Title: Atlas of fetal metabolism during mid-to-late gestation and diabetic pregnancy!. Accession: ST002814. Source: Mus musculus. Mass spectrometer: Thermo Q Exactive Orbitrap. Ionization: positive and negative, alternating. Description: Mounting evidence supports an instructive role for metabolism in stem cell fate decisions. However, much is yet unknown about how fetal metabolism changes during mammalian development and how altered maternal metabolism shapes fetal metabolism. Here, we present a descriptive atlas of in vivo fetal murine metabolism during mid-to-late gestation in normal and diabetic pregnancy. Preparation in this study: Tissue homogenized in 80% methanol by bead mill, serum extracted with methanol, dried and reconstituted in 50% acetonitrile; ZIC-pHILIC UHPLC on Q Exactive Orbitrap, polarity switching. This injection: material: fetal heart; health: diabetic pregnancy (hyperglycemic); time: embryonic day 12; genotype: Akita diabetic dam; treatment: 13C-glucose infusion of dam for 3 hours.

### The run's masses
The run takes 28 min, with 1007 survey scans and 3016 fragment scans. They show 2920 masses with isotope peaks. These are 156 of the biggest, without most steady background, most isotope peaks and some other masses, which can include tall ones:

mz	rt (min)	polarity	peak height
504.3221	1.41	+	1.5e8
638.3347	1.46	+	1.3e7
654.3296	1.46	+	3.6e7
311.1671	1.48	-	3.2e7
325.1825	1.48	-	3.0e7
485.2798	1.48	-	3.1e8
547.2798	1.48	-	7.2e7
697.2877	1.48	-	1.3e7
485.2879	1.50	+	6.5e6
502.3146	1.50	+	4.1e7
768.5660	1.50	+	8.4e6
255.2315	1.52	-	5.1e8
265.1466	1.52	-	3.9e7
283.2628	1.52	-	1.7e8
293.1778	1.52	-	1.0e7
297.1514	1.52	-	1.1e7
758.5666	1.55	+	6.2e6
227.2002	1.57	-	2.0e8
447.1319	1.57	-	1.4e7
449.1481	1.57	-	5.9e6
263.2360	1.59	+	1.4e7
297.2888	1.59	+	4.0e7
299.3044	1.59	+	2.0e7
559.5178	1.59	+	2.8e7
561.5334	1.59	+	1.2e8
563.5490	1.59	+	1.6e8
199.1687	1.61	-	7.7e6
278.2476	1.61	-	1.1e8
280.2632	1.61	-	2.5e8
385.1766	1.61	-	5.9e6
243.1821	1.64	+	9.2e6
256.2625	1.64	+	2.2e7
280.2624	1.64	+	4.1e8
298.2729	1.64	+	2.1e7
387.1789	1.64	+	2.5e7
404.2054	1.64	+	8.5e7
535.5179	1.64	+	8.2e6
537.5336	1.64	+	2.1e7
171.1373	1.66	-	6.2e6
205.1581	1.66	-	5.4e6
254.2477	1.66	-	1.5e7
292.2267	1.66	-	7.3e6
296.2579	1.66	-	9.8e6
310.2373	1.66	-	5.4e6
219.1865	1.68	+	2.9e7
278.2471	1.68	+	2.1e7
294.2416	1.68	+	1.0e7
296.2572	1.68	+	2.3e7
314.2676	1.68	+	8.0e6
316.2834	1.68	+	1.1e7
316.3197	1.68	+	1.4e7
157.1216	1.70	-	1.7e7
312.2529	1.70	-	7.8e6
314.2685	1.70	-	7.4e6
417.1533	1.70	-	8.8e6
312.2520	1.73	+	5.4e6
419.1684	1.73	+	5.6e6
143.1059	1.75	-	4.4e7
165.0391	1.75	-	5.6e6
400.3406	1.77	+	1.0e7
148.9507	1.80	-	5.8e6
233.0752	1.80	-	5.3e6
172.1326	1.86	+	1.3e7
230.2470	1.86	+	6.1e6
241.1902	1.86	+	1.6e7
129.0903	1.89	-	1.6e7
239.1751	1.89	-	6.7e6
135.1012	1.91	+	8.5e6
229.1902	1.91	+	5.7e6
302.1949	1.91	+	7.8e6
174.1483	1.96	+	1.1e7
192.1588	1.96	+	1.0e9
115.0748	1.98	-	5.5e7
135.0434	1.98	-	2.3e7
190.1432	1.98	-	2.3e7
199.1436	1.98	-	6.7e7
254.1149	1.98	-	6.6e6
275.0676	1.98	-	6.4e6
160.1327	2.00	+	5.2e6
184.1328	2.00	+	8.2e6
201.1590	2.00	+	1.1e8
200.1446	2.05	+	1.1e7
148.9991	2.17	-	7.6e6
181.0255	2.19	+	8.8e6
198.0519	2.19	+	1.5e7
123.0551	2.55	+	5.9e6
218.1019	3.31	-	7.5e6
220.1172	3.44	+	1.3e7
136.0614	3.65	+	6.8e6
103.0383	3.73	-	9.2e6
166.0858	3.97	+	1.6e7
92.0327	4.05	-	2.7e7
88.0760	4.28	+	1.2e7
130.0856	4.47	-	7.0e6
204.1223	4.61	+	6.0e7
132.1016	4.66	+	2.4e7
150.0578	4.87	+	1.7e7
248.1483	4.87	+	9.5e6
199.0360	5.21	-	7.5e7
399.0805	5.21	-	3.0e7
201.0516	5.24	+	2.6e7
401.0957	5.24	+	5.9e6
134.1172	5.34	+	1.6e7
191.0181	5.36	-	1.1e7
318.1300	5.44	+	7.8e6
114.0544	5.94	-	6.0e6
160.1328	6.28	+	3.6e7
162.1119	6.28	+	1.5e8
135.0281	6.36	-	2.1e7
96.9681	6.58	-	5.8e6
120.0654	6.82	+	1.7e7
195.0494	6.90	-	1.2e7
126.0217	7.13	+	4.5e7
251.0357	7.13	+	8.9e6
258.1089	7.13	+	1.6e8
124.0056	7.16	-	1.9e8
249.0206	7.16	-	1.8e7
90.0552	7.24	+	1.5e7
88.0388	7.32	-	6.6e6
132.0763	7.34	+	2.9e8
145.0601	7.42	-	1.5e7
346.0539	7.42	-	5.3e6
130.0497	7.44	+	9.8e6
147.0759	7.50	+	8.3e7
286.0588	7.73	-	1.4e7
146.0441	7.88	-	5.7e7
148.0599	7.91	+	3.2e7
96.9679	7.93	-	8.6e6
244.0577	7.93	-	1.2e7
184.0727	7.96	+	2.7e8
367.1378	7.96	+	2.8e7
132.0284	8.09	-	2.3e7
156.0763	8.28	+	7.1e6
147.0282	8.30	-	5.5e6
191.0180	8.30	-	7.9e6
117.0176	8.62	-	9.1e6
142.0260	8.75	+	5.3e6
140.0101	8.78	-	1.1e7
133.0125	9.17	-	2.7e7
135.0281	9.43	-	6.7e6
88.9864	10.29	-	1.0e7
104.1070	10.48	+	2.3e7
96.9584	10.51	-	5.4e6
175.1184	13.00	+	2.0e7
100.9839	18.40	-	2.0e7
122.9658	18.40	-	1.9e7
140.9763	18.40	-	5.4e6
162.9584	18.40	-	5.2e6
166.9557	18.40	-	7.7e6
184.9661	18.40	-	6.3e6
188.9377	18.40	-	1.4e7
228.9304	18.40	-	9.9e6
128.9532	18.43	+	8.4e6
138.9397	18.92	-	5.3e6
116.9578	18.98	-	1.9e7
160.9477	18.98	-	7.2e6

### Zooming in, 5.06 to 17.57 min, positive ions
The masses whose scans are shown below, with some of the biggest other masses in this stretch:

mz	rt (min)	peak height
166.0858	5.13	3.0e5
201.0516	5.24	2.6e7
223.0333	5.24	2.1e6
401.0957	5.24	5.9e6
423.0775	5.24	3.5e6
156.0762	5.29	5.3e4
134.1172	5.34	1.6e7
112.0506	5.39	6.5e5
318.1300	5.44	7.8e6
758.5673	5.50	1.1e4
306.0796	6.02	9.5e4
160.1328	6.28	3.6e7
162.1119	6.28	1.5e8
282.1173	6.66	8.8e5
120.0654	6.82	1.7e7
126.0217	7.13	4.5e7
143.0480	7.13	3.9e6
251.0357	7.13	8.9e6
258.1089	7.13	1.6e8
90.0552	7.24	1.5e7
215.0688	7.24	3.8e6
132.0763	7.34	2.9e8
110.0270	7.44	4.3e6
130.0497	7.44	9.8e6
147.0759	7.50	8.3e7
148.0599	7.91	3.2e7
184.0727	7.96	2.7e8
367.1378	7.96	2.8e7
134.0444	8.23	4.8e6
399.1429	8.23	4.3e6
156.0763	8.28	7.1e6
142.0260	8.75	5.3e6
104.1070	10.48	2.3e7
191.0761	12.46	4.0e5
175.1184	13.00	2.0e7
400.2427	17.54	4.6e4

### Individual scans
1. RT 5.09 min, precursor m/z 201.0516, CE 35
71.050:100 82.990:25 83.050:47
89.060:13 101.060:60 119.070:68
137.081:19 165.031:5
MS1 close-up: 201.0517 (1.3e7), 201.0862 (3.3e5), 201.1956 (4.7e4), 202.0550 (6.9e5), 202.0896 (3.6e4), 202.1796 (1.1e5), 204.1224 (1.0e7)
[M+H]+ of C5H13O6P, probably OCC(CO)(CO)COP(O)O. Estimated probability 0.72.
Peak assignments:
  71.050 C4H7O+
  82.990 H4O3P+
  83.050 C5H7O+
  89.060 C4H9O2+
  101.060 C5H9O2+
  119.070 C5H11O3+ (piece *CC(CO)(CO)CO)
  165.031 C5H10O4P+
Chance of each structure for C5H13O6P [M+H]+:
  OCC(CO)(CO)COP(O)O 0.72
  other 0.28

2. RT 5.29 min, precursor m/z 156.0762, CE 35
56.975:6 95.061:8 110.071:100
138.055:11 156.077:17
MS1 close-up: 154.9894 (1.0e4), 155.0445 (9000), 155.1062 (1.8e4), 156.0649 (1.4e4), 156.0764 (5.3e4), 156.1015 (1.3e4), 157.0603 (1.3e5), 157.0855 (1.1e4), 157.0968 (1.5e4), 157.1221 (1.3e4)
Ion C6H10N3O2+, likely [M+H]+ of C6H9N3O2; structure open. Estimated probability 0.77.
Peak assignments:
  95.061 C5H7N2+
  110.071 C5H8N3+
  156.077 C6H10N3O2+ (precursor)
Chance of each structure for C6H9N3O2 [M+H]+:
  histidine, NC(Cc1c[nH]cn1)C(=O)O 0.38
  Cc1ncc(N)n1CC(=O)O (in silico) 0.05
  3-(1-Pyrazolyl)-alanine, NC(Cn1cccn1)C(=O)O 0.04
  other 0.53

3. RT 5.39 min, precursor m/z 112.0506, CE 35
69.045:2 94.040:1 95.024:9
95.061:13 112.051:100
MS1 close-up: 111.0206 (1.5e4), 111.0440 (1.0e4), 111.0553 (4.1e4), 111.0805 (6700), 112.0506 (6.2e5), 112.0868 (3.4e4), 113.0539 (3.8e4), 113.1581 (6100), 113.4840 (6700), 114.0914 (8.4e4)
Composition C4H6N3O+; not identified further.

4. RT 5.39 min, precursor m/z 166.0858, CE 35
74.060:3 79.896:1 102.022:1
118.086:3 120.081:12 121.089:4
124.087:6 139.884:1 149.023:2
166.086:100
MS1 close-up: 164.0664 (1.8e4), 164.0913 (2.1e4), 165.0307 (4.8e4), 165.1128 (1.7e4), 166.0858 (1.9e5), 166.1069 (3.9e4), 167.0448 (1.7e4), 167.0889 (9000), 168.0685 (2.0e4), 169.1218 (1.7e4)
Tentative composition C9H12NO2+. Estimated probability 0.88.
Peak assignments:
  74.060 C3H8NO+
  120.081 C8H10N+
  121.089 C8H11N+•
  166.086 C9H12NO2+ (precursor)
Chance of each structure for C9H11NO2 [M+H]+:
  4,5,6,7-tetrahydro-3H-indole-5-carboxylic acid, O=C(O)C1CCC2=C(CC=N2)C1 0.16
  4,7-dimethylazepine-4-carboxylic acid, CC1=NC=CC(C)(C(=O)O)C=C1 0.06
  Phenylalanine, NC(Cc1ccccc1)C(=O)O 0.05
  other 0.73

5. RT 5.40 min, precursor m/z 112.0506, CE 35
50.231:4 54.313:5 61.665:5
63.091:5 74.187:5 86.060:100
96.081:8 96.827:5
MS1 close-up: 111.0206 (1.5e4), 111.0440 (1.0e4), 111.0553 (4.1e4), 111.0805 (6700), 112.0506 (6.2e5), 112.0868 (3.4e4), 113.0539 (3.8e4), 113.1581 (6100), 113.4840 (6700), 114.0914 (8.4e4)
Composition C4H6N3O+; not identified further. This scan alone may not settle the call. Some main peaks are unassigned, so the spectrum may be mixed.

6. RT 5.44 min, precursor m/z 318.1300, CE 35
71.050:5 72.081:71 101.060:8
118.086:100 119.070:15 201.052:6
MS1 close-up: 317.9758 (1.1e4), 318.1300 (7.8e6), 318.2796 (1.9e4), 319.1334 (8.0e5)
Formula candidates: C10H25NO8P+, score 0.76; C15H21NNaO5+, score 0.11. If right, neutral C10H24NO8P, [M+H]+. If C10H25NO8P+: assigned product ions: 201.052 C5H14O6P+, 119.070 C5H11O3+, 118.086 C5H12NO2+, 101.060 C5H9O2+, 72.081 C4H10N+, 71.050 C4H7O+.

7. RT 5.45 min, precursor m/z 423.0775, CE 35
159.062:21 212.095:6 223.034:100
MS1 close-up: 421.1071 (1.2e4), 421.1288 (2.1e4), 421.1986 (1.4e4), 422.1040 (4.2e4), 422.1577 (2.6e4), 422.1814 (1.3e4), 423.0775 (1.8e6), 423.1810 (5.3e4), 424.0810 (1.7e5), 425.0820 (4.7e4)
This mass peaks at the same time as that of scan 1, and together they fit one molecule, C5H13O6P, as [M+H]+ there and [2M+Na]+ here. Tentatively OCC(CO)(CO)COP(O)O (C5H13O6P, [2M+Na]+). Another ion of the same compound would help confirm this. Estimated probability 0.67.
Peak assignments:
  159.062 C5H12NaO4+
  223.034 C5H13NaO6P+

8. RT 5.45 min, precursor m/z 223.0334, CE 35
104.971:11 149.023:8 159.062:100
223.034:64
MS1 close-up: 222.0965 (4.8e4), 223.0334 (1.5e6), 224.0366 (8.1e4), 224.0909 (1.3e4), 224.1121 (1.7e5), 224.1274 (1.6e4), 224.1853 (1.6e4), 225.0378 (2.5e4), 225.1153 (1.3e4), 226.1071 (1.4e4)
This mass peaks at the same time as that of scan 1, and the two masses fit one molecule, C5H13O6P, as [M+H]+ there and [M+Na]+ here. The ion is then C5H13NaO6P+.

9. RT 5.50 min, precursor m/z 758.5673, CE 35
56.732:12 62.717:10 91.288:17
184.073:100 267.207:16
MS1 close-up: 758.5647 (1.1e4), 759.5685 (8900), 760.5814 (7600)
Ion C42H81NO8P+, likely [M+H]+ of C42H80NO8P; structure open. This scan alone may not settle the call. Estimated probability 0.93.
Peak assignments:
  184.073 C5H15NO4P+

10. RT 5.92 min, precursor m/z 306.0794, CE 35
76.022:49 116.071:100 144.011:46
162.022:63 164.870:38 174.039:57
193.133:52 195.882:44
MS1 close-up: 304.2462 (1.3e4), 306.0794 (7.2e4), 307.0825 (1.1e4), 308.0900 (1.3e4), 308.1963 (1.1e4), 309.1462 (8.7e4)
Tentative composition C10H13N5NaO5+. Another ion of the same compound would help confirm this. Some main peaks are unassigned, so the spectrum may be mixed.

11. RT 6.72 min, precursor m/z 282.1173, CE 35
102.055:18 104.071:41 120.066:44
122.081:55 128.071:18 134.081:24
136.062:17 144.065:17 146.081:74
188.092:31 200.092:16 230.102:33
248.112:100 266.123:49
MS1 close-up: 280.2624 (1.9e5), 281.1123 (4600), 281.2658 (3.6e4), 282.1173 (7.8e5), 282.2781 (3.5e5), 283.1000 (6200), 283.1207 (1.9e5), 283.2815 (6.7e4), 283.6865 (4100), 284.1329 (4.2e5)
Composition C10H20NO8+; not identified further. Estimated probability 0.96.
Peak assignments:
  102.055 C4H8NO2+
  104.071 C4H10NO2+
  120.066 C4H10NO3+
  122.081 C4H12NO3+
  128.071 C6H10NO2+
  134.081 C5H12NO3+
  144.065 C6H10NO3+
  146.081 C6H12NO3+
  188.092 C8H14NO4+
  200.092 C9H14NO4+

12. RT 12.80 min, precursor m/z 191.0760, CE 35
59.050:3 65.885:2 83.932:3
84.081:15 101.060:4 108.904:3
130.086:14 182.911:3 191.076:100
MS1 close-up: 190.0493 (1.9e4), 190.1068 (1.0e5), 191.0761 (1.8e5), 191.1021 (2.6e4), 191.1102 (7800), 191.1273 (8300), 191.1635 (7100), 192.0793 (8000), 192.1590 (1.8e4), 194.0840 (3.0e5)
Small ions: 59.050 C3H7O+.

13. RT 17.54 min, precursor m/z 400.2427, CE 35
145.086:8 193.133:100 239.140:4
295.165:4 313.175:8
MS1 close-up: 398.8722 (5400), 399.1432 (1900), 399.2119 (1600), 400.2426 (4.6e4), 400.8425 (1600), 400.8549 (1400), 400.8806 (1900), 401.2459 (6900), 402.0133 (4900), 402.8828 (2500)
Formula candidates: C19H34N3O6+, score 0.81. If right, neutral C19H33N3O6, [M+H]+. If C19H34N3O6+: fragment formulas: 313.175 C15H25N2O5+, 295.165 C15H23N2O4+, 239.140 C12H19N2O3+, 193.133 C11H17N2O+, 145.086 C7H13O3+.

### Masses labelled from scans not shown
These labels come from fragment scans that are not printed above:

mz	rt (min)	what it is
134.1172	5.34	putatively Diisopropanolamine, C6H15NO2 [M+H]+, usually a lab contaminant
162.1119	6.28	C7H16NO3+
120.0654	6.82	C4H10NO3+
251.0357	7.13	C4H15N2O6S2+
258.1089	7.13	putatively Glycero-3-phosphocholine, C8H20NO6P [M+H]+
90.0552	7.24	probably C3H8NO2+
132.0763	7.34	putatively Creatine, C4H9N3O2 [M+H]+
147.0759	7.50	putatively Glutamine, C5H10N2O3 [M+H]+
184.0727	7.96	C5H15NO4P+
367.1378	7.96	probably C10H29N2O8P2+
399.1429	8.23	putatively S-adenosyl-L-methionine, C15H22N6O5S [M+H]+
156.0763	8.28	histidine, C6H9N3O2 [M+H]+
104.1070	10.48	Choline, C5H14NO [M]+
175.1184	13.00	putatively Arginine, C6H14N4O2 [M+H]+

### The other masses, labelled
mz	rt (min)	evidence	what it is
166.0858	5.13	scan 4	tentatively C9H12NO2+
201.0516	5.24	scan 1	likely OCC(CO)(CO)COP(O)O, C5H13O6P [M+H]+, usually a lab contaminant
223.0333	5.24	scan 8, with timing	probably [M+Na]+ of the molecule that gives 201.0516 (likely OCC(CO)(CO)COP(O)O), usually a lab contaminant
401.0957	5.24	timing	probably [2M+H]+ of the molecule that gives 201.0516 (likely OCC(CO)(CO)COP(O)O), usually a lab contaminant
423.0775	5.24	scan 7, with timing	probably [2M+Na]+ of the molecule that gives 201.0516 (likely OCC(CO)(CO)COP(O)O), usually a lab contaminant
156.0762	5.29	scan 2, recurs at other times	probably C6H9N3O2 [M+H]+ (perhaps background, or a peak's tail)
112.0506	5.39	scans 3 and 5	probably C4H6N3O+
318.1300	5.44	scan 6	not assigned
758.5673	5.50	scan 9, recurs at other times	probably C42H80NO8P [M+H]+ (perhaps background, or a peak's tail)
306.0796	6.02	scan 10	tentatively C10H13N5NaO5+ (the spectrum may be mixed)
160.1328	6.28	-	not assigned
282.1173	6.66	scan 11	C10H20NO8+
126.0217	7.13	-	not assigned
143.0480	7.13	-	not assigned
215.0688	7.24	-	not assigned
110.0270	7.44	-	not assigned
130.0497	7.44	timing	probably [M+H-NH3]+ of the molecule that gives 147.0759 (putatively Glutamine)
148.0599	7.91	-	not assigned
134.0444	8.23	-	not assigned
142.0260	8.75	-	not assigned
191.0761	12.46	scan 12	not assigned
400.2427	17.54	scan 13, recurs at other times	not assigned (perhaps background, or a peak's tail)

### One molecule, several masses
- At 5.24 min, 4 masses probably come from one molecule, likely OCC(CO)(CO)COP(O)O (C5H13O6P), usually a lab contaminant: 201.0516 [M+H]+, 223.0333 [M+Na]+, 401.0957 [2M+H]+ and 423.0775 [2M+Na]+.
- At 7.50 min, 2 masses probably come from one molecule, putatively Glutamine (C5H10N2O3): 147.0759 [M+H]+ and 130.0497 [M+H-NH3]+.